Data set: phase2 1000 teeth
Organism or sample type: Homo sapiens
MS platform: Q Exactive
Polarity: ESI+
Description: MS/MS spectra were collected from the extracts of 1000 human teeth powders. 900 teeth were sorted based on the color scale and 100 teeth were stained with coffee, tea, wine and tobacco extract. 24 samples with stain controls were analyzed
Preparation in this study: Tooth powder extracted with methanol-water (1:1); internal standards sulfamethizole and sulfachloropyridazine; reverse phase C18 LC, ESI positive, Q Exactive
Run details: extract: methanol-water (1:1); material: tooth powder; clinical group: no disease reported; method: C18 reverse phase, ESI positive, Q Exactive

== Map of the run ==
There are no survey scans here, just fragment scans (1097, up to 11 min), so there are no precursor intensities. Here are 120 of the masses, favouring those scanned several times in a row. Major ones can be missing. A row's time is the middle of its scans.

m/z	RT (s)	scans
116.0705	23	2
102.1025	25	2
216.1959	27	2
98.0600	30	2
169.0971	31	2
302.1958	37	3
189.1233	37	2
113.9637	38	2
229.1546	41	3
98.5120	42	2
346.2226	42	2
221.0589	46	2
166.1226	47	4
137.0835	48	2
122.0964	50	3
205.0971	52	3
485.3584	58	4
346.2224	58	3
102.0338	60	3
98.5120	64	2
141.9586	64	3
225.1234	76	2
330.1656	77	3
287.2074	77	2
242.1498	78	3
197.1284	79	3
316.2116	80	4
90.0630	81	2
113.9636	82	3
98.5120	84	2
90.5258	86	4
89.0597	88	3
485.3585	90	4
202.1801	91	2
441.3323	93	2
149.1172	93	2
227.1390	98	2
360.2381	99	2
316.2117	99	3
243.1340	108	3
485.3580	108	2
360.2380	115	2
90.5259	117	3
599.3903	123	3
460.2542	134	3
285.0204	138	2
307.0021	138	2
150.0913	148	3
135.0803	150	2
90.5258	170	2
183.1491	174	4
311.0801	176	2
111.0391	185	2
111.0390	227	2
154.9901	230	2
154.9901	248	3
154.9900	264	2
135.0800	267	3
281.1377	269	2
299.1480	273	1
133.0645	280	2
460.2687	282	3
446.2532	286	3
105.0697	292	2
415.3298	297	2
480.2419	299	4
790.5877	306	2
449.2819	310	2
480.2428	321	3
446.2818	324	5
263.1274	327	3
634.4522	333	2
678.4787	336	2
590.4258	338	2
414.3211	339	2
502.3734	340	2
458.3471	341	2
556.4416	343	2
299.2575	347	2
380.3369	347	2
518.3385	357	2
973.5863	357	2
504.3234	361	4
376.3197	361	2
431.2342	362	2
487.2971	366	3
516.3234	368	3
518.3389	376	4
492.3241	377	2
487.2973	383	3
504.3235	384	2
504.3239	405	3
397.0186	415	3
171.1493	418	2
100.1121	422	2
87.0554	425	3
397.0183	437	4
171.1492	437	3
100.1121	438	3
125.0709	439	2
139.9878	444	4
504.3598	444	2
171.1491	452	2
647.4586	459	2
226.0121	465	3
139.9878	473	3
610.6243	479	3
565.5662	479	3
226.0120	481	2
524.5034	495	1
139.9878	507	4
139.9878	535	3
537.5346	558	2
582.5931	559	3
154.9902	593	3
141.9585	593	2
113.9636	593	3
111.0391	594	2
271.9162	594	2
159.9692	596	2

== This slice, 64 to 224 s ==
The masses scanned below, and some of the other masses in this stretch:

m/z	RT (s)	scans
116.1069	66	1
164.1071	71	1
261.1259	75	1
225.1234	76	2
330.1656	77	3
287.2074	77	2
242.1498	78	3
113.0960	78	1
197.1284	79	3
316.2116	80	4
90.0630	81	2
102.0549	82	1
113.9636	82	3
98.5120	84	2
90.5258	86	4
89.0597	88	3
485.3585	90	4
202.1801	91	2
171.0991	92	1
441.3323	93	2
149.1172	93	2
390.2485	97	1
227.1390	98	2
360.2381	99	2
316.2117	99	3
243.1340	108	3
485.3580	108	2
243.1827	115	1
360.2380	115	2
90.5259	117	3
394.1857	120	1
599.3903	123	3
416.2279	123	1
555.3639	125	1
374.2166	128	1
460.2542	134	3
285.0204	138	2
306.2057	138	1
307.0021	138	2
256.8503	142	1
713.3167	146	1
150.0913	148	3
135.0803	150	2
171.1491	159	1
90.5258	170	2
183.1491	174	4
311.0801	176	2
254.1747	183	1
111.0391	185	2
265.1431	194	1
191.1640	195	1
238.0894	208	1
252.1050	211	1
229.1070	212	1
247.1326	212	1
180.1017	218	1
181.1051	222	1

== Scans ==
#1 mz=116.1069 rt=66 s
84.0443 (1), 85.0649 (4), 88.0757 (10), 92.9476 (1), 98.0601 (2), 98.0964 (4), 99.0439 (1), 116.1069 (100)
The ion is C6H14NO+.
Peak formulas, by exact mass:
m/z 85.0649 C5H9O+ loss of CH5N
m/z 88.0757 C4H10NO+ loss of C2H4
m/z 98.0964 C6H12N+ loss of H2O
m/z 116.1069 C6H14NO+ precursor

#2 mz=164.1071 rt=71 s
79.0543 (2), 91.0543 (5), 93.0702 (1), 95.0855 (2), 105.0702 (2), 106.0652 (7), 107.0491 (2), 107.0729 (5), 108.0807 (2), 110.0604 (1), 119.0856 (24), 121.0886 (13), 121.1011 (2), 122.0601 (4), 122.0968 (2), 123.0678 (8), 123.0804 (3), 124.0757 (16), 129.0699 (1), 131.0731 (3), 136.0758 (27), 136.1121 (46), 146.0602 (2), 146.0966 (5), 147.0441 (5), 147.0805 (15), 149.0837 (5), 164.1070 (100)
The ion is C10H14NO+.
Peak formulas, by exact mass:
m/z 79.0543 C6H7+ loss of C4H7NO
m/z 91.0543 C7H7+ loss of C3H7NO
m/z 105.0702 C8H9+ loss of C2H5NO
m/z 106.0652 C7H8N+ loss of C3H6O
m/z 119.0856 C9H11+ loss of CH3NO
m/z 121.0886 C8H11N+•
m/z 121.1011 C9H13+ loss of HNCO
m/z 122.0601 C7H8NO+ loss of C3H6
m/z 122.0968 C8H12N+ loss of C2H2O
m/z 123.0678 C7H9NO+•
m/z 123.0804 C8H11O+ loss of C2H3N
m/z 124.0757 C7H10NO+ loss of C3H4
m/z 136.0758 C8H10NO+ loss of C2H4
m/z 136.1121 C9H14N+ loss of CO
m/z 146.0966 C10H12N+ loss of H2O
m/z 147.0805 C10H11O+ loss of NH3
m/z 164.1070 C10H14NO+ precursor

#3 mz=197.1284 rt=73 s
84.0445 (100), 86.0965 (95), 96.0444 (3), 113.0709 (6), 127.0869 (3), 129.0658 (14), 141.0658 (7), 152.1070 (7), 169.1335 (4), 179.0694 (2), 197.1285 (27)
The ion is C10H17N2O2+. Likely class: Carboxylic acids and derivatives.
Peak formulas, by exact mass:
m/z 84.0445 C4H6NO+ loss of C6H11NO
m/z 86.0965 C5H12N+ loss of C5H5NO2
m/z 113.0709 C5H9N2O+ loss of C5H8O
m/z 129.0658 C5H9N2O2+ loss of C5H8
m/z 141.0658 C6H9N2O2+ loss of C4H8
m/z 152.1070 C9H14NO+ loss of CH3NO
m/z 169.1335 C9H17N2O+ loss of CO
m/z 197.1285 C10H17N2O2+ precursor

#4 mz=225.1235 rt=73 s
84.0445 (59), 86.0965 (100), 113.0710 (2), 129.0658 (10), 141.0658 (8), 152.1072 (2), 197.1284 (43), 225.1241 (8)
The ion is C11H17N2O3+. Likely class: Carboxylic acids and derivatives.
Peak formulas, by exact mass:
m/z 84.0445 C4H6NO+ loss of C7H11NO2
m/z 86.0965 C5H12N+ loss of C6H5NO3
m/z 129.0658 C5H9N2O2+ loss of C6H8O
m/z 141.0658 C6H9N2O2+ loss of C5H8O
m/z 197.1284 C10H17N2O2+ loss of CO
m/z 225.1241 C11H17N2O3+ precursor
Possible structures (probability):
Pyroglutamylleucine, CC(C)CC(NC(=O)C1CCC(=O)N1)C(=O)O as [M+H-H2O]+ 0.14
CC(C)CC1NC(=O)C(CCC(=O)O)NC1=O as [M+H-H2O]+ 0.13
CC(C)CC1NC(=O)C2CC(=O)CN2C1=O as [M+H]+ (in silico) 0.03
none of these 0.70

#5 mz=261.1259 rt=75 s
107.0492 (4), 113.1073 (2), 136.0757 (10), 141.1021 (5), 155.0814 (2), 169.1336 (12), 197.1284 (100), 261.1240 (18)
C11H21N2O3S+; most likely C11H20N2O3S as [M+H]+. No structure assigned. Likely class: Carboxylic acids and derivatives.
Peak formulas, by exact mass:
m/z 107.0492 C7H7O+
m/z 136.0757 C8H10NO+
m/z 141.1021 C7H13N2O+ loss of C4H8O2S
m/z 169.1336 C9H17N2O+ loss of C2H4O2S
m/z 197.1284 C10H17N2O2+ loss of CH4OS
m/z 261.1240 C11H21N2O3S+ precursor

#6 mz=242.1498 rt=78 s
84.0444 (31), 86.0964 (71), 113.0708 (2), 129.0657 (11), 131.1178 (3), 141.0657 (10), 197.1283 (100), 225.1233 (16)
Tentatively CC(C)CC1NC(=O)C(CCC(N)=O)NC1=O or a related isomer (C11H19N3O3, [M+H]+). Likely class: Carboxylic acids and derivatives.
Peak formulas, by exact mass:
m/z 84.0444 C4H6NO+ loss of C7H14N2O2
m/z 86.0964 C5H12N+ loss of C6H8N2O3
m/z 129.0657 C5H9N2O2+ loss of C6H11NO
m/z 141.0657 C6H9N2O2+ loss of C5H11NO
m/z 197.1283 C10H17N2O2+ loss of CH3NO
m/z 225.1233 C11H17N2O3+ loss of NH3

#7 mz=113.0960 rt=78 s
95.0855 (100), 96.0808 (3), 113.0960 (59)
C7H13O+; most likely C7H12O as [M+H]+. No structure assigned. Likely class: Organooxygen compounds.
Peak formulas, by exact mass:
m/z 95.0855 C7H11+ loss of H2O
m/z 113.0960 C7H13O+ precursor
Possible structures for C7H12O [M+H]+ (probability):
2-methylcyclohexanone, CC1CCCCC1=O 0.54
4-Heptenal, CCC=CCCC=O 0.05
5-Methyl-5-hexen-2-one, C=C(C)CCC(C)=O 0.05
5-Hepten-2-one, CC=CCCC(C)=O 0.05
4-methylcyclohexanone, CC1CCC(=O)CC1 0.04
none of these 0.27

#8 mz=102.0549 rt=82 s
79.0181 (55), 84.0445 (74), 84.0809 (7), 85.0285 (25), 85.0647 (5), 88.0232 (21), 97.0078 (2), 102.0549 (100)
C4H8NO2+; most likely C4H7NO2 as [M+H]+. No structure assigned.
Peak formulas, by exact mass:
m/z 84.0445 C4H6NO+ loss of H2O
m/z 85.0285 C4H5O2+ loss of NH3
m/z 102.0549 C4H8NO2+ precursor
Possible structures (probability):
.gamma.-Amino-.beta.-hydroxybutyric acid, NCC(O)CC(=O)O as [M+H-H2O]+ 0.19
4-aminobut-2-enoic acid, NCC=CC(=O)O as [M+H]+ 0.04
3-iminobutanoic acid, CC(=N)CC(=O)O as [M+H]+ 0.03
none of these 0.74

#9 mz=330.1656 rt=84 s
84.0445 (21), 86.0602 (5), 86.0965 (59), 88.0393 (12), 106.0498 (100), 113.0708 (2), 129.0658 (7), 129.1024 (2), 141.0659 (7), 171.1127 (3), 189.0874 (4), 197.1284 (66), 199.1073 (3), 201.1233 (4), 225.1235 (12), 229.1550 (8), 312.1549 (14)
The ion is C14H24N3O6+. Likely class: Carboxylic acids and derivatives.
Peak formulas, by exact mass:
m/z 84.0445 C4H6NO+
m/z 86.0602 C4H8NO+
m/z 86.0965 C5H12N+
m/z 88.0393 C3H6NO2+
m/z 106.0498 C3H8NO3+
m/z 129.0658 C5H9N2O2+
m/z 141.0659 C6H9N2O2+ loss of C8H15NO4
m/z 189.0874 C7H13N2O4+ loss of C7H11NO2
m/z 197.1284 C10H17N2O2+ loss of C4H7NO4
m/z 225.1235 C11H17N2O3+ loss of C3H7NO3
m/z 229.1550 C11H21N2O3+ loss of C3H3NO3
m/z 312.1549 C14H22N3O5+ loss of H2O
Possible structures (probability):
Glu-Leu-Ser, CC(C)CC(NC(=O)C(N)CCC(=O)O)C(=O)NC(CO)C(=O)O as [M+H-H2O]+ 0.12
CC(C)CC(NC(=O)C1CCC(=O)N1)C(=O)NC(CO)C(=O)O as [M+H]+ (in silico) 0.07
Glu-Ile-Ser, CCC(C)C(NC(=O)C(N)CCC(=O)O)C(=O)NC(CO)C(=O)O as [M+H-H2O]+ 0.04
none of these 0.77

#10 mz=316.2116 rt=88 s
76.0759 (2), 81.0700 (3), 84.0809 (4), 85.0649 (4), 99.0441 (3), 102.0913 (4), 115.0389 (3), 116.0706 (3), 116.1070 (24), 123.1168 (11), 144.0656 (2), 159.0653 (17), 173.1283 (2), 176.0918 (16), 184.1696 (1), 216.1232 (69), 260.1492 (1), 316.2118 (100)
The ion is C16H30NO5+.
Peak formulas, by exact mass:
m/z 81.0700 C6H9+
m/z 84.0809 C5H10N+
m/z 85.0649 C5H9O+
m/z 99.0441 C5H7O2+
m/z 102.0913 C5H12NO+
m/z 115.0389 C5H7O3+
m/z 116.0706 C5H10NO2+
m/z 116.1070 C6H14NO+
m/z 123.1168 C9H15+ loss of C7H15NO5
m/z 159.0653 C7H11O4+ loss of C9H19NO
m/z 176.0918 C7H14NO4+ loss of C9H16O
m/z 216.1232 C10H18NO4+ loss of C6H12O
m/z 316.2118 C16H30NO5+ precursor

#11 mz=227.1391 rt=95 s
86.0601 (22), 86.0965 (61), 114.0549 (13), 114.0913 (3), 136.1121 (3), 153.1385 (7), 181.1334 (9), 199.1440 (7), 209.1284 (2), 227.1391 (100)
C11H19N2O3+; most likely C11H18N2O3 as [M+H]+. No structure assigned. Likely class: Carboxylic acids and derivatives.
Peak formulas, by exact mass:
m/z 86.0601 C4H8NO+ loss of C7H11NO2
m/z 86.0965 C5H12N+ loss of C6H7NO3
m/z 114.0549 C5H8NO2+ loss of C6H11NO
m/z 114.0913 C6H12NO+ loss of C5H7NO2
m/z 136.1121 C9H14N+ loss of C2H5NO3
m/z 153.1385 C9H17N2+ loss of C2H2O3
m/z 181.1334 C10H17N2O+ loss of CH2O2
m/z 199.1440 C10H19N2O2+ loss of CO
m/z 227.1391 C11H19N2O3+ precursor
Possible structures for C11H18N2O3 [M+H]+ (probability):
CC(C)CC1NC(=O)C2C(O)CCN2C1=O 0.27
cyclo(L-Leu-L-4-Hyp), CC(C)CC1NC(=O)C2CC(O)CN2C1=O 0.12
cyclo(2-Hydroxy-Pro-Leu), CC(C)CC1NC(=O)C2(O)CCCN2C1=O 0.09
CCC(C)C1NC(=O)C2C(O)CCN2C1=O 0.06
CC(C)CC1N=C(O)C2CCC(O)N2C1=O 0.06
none of these 0.40

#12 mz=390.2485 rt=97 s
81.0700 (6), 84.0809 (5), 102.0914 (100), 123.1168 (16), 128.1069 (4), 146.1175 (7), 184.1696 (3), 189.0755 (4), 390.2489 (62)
Best ion formula, uncertain: C19H36NO7+.
Peak formulas, by exact mass:
m/z 81.0700 C6H9+
m/z 84.0809 C5H10N+
m/z 102.0914 C5H12NO+
m/z 123.1168 C9H15+
m/z 146.1175 C7H16NO2+
m/z 189.0755 C8H13O5+
m/z 390.2489 C19H36NO7+ precursor

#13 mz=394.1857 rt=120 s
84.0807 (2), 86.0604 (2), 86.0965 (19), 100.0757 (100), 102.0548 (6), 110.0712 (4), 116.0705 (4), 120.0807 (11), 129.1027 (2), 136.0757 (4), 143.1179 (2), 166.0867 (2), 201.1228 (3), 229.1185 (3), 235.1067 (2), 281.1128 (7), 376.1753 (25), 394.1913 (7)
Best ion formula, uncertain: C20H28NO7+. This scan alone may not settle the call.
Peak formulas, by exact mass:
m/z 86.0965 C5H12N+
m/z 100.0757 C5H10NO+
m/z 102.0548 C4H8NO2+
m/z 116.0705 C5H10NO2+
m/z 120.0807 C8H10N+
m/z 136.0757 C8H10NO+
m/z 376.1753 C20H26NO6+ loss of H2O

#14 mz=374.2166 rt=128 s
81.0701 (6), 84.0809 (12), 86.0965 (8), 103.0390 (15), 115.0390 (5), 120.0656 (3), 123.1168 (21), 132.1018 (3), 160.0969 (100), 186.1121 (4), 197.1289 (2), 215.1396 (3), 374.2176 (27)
Tentative formulas, best first: C18H32NO7+, score 0.90. Under C18H32NO7+: peaks explained: 160.0969 C7H14NO3+, 123.1168 C9H15+, 115.0390 C5H7O3+, 103.0390 C4H7O3+, 81.0701 C6H9+.

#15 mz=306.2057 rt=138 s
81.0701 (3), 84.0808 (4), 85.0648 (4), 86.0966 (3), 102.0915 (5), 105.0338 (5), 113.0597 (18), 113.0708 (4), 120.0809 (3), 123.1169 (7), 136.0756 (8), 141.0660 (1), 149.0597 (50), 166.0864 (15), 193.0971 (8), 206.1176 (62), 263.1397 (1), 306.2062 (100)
C18H28NO3+; most likely C18H27NO3 as [M+H]+. No structure assigned. Likely class: Benzene and substituted derivatives.
Peak formulas, by exact mass:
m/z 81.0701 C6H9+
m/z 84.0808 C5H10N+
m/z 85.0648 C5H9O+
m/z 86.0966 C5H12N+
m/z 102.0915 C5H12NO+
m/z 105.0338 C7H5O+
m/z 113.0597 C6H9O2+ loss of C12H19NO
m/z 120.0809 C8H10N+ loss of C10H18O3
m/z 123.1169 C9H15+ loss of C9H13NO3
m/z 136.0756 C8H10NO+ loss of C10H18O2
m/z 149.0597 C9H9O2+ loss of C9H19NO
m/z 166.0864 C9H12NO2+ loss of C9H16O
m/z 206.1176 C12H16NO2+ loss of C6H12O
m/z 306.2062 C18H28NO3+ precursor
Possible structures for C18H27NO3 [M+H]+ (probability):
CC1(C)CC(O)CC(C)(C)N1CCOC(=O)c1ccccc1 (in silico) 0.20
none of these 0.80

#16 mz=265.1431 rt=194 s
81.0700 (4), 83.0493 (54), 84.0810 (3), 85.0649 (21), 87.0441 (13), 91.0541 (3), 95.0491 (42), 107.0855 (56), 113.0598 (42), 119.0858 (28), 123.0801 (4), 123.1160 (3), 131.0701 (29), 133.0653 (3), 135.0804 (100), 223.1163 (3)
The ion is C15H21O4+.
Peak formulas, by exact mass:
m/z 83.0493 C5H7O+ loss of C10H14O3
m/z 85.0649 C5H9O+ loss of C10H12O3
m/z 87.0441 C4H7O2+ loss of C11H14O2
m/z 95.0491 C6H7O+ loss of C9H14O3
m/z 107.0855 C8H11+ loss of C7H10O4
m/z 113.0598 C6H9O2+ loss of C9H12O2
m/z 119.0858 C9H11+ loss of C6H10O4
m/z 131.0701 C6H11O3+ loss of C9H10O
m/z 135.0804 C9H11O+ loss of C6H10O3

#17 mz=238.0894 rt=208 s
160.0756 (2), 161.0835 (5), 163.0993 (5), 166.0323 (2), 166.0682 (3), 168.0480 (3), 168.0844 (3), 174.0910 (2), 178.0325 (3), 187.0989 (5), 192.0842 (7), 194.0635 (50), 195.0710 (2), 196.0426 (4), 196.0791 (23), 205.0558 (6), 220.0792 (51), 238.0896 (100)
C12H16NO2S+; most likely C12H15NO2S as [M+H]+. No structure assigned.
Peak formulas, by exact mass:
m/z 160.0756 C10H10NO+ loss of C2H6OS
m/z 163.0993 C10H13NO+•
m/z 166.0323 C8H8NOS+ loss of C4H8O
m/z 166.0682 C9H12NS+ loss of C3H4O2
m/z 168.0480 C8H10NOS+ loss of C4H6O
m/z 168.0844 C9H14NS+ loss of C3H2O2
m/z 178.0325 C9H8NOS+ loss of C3H8O
m/z 192.0842 C11H14NS+ loss of CH2O2
m/z 194.0635 C10H12NOS+ loss of C2H4O
m/z 196.0426 C9H10NO2S+ loss of C3H6
m/z 196.0791 C10H14NOS+ loss of C2H2O
m/z 205.0558 C11H11NOS+•
m/z 220.0792 C12H14NOS+ loss of H2O
m/z 238.0896 C12H16NO2S+ precursor

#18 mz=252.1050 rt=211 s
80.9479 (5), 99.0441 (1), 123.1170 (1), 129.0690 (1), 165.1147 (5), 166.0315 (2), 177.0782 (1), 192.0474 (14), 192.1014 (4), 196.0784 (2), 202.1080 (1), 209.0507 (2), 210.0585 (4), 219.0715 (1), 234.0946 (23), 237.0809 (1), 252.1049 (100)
C13H18NO2S+; most likely C13H17NO2S as [M+H]+. No structure assigned.
Peak formulas, by exact mass:
m/z 123.1170 C9H15+ loss of C4H3NO2S
m/z 129.0690 C10H9+ loss of C3H9NO2S
m/z 165.1147 C10H15NO+•
m/z 166.0315 C8H8NOS+ loss of C5H10O
m/z 192.0474 C10H10NOS+ loss of C3H8O
m/z 192.1014 C11H14NO2+ loss of C2H4S
m/z 196.0784 C10H14NOS+ loss of C3H4O
m/z 210.0585 C10H12NO2S+ loss of C3H6
m/z 234.0946 C13H16NOS+ loss of H2O
m/z 252.1049 C13H18NO2S+ precursor

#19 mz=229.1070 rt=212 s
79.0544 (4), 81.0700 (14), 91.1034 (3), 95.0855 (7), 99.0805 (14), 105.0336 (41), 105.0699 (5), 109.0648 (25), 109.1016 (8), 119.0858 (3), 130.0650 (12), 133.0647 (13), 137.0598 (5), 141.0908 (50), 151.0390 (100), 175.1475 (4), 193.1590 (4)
Best ion formula, uncertain: C11H17O5+.
Peak formulas, by exact mass:
m/z 81.0700 C6H9+ loss of C5H8O5
m/z 95.0855 C7H11+ loss of C4H6O5
m/z 99.0805 C6H11O+ loss of C5H6O4
m/z 105.0336 C7H5O+
m/z 105.0699 C8H9+ loss of C3H8O5
m/z 109.0648 C7H9O+ loss of C4H8O4
m/z 109.1016 C8H13+ loss of C3H4O5
m/z 133.0647 C9H9O+
m/z 137.0598 C8H9O2+ loss of C3H8O3
m/z 141.0908 C8H13O2+ loss of C3H4O3
m/z 151.0390 C8H7O3+

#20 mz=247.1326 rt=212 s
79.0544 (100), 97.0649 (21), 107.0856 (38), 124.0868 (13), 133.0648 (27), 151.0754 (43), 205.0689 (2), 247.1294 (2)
C15H19O3+; most likely C15H18O3 as [M+H]+. No structure assigned. Likely class: Benzene and substituted derivatives.
Peak formulas, by exact mass:
m/z 79.0544 C6H7+ loss of C9H12O3
m/z 97.0649 C6H9O+ loss of C9H10O2
m/z 107.0856 C8H11+ loss of C7H8O3
m/z 133.0648 C9H9O+ loss of C6H10O2
m/z 151.0754 C9H11O2+ loss of C6H8O

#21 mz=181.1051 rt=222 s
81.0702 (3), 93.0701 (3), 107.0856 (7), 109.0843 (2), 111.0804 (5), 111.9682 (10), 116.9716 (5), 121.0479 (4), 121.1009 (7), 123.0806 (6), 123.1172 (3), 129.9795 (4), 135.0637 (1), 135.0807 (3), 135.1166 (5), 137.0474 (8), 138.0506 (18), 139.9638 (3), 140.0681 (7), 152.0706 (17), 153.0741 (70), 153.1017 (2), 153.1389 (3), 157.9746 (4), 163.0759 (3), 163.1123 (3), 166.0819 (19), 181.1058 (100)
The ion is C10H14NO2+. What was isolated is the M+1 isotope of that ion.

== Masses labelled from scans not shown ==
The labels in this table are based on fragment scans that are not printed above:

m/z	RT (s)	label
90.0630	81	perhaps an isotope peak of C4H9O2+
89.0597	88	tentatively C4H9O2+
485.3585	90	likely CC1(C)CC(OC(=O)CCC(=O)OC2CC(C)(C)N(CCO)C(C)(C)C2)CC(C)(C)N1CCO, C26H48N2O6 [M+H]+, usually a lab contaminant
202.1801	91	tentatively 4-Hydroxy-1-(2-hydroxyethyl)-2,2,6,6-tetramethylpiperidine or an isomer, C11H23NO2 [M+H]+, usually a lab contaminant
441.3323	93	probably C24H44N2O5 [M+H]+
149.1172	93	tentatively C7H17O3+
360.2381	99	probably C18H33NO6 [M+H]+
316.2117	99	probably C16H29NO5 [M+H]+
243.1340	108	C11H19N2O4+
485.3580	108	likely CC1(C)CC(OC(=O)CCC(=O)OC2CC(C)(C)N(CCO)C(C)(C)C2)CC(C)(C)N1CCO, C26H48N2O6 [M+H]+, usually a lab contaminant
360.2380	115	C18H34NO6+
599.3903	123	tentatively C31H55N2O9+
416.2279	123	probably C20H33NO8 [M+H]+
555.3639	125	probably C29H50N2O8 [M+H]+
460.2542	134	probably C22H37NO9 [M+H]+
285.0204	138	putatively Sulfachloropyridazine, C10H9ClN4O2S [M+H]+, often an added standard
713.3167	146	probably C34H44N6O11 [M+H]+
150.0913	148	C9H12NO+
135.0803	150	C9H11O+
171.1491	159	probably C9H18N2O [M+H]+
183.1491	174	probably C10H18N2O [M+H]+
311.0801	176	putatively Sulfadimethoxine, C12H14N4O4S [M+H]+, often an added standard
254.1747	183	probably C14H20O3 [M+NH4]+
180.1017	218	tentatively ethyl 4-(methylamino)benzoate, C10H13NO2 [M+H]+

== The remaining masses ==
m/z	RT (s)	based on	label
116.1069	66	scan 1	C6H14NO+
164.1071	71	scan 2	C10H14NO+
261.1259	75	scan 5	probably C11H20N2O3S [M+H]+
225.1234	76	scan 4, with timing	probably [M+H-NH3]+ of the molecule that gives 242.1498 (tentatively CC(C)CC1NC(=O)C(CCC(N)=O)NC1=O or an isomer)
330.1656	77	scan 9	C14H24N3O6+
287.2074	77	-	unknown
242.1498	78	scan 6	tentatively CC(C)CC1NC(=O)C(CCC(N)=O)NC1=O or an isomer, C11H19N3O3 [M+H]+
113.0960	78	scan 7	probably C7H12O [M+H]+
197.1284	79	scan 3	C10H17N2O2+
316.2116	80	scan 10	C16H30NO5+
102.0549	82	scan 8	probably C4H7NO2 [M+H]+
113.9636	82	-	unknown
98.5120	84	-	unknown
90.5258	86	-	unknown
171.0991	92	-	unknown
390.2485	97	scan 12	tentatively C19H36NO7+
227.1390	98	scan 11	probably C11H18N2O3 [M+H]+
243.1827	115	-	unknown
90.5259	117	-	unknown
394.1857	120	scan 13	tentatively C20H28NO7+
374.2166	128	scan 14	unknown
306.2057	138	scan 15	probably C18H27NO3 [M+H]+
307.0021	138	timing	probably [M+Na]+ of the molecule that gives 285.0204 (putatively Sulfachloropyridazine), often an added standard
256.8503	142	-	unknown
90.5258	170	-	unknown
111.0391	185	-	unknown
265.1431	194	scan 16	C15H21O4+
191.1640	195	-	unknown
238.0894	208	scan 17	probably C12H15NO2S [M+H]+
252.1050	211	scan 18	probably C13H17NO2S [M+H]+
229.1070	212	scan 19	tentatively C11H17O5+
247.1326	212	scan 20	probably C15H18O3 [M+H]+
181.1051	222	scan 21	perhaps an isotope peak of C10H14NO2+

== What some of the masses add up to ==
- At 78 s, 2 masses probably come from one molecule, tentatively CC(C)CC1NC(=O)C(CCC(N)=O)NC1=O or an isomer (C11H19N3O3): 242.1498 [M+H]+ and 225.1234 [M+H-NH3]+.
- At 138 s, 2 masses probably come from one molecule, putatively Sulfachloropyridazine (C10H9ClN4O2S), often an added standard: 285.0204 [M+H]+ and 307.0021 [M+Na]+.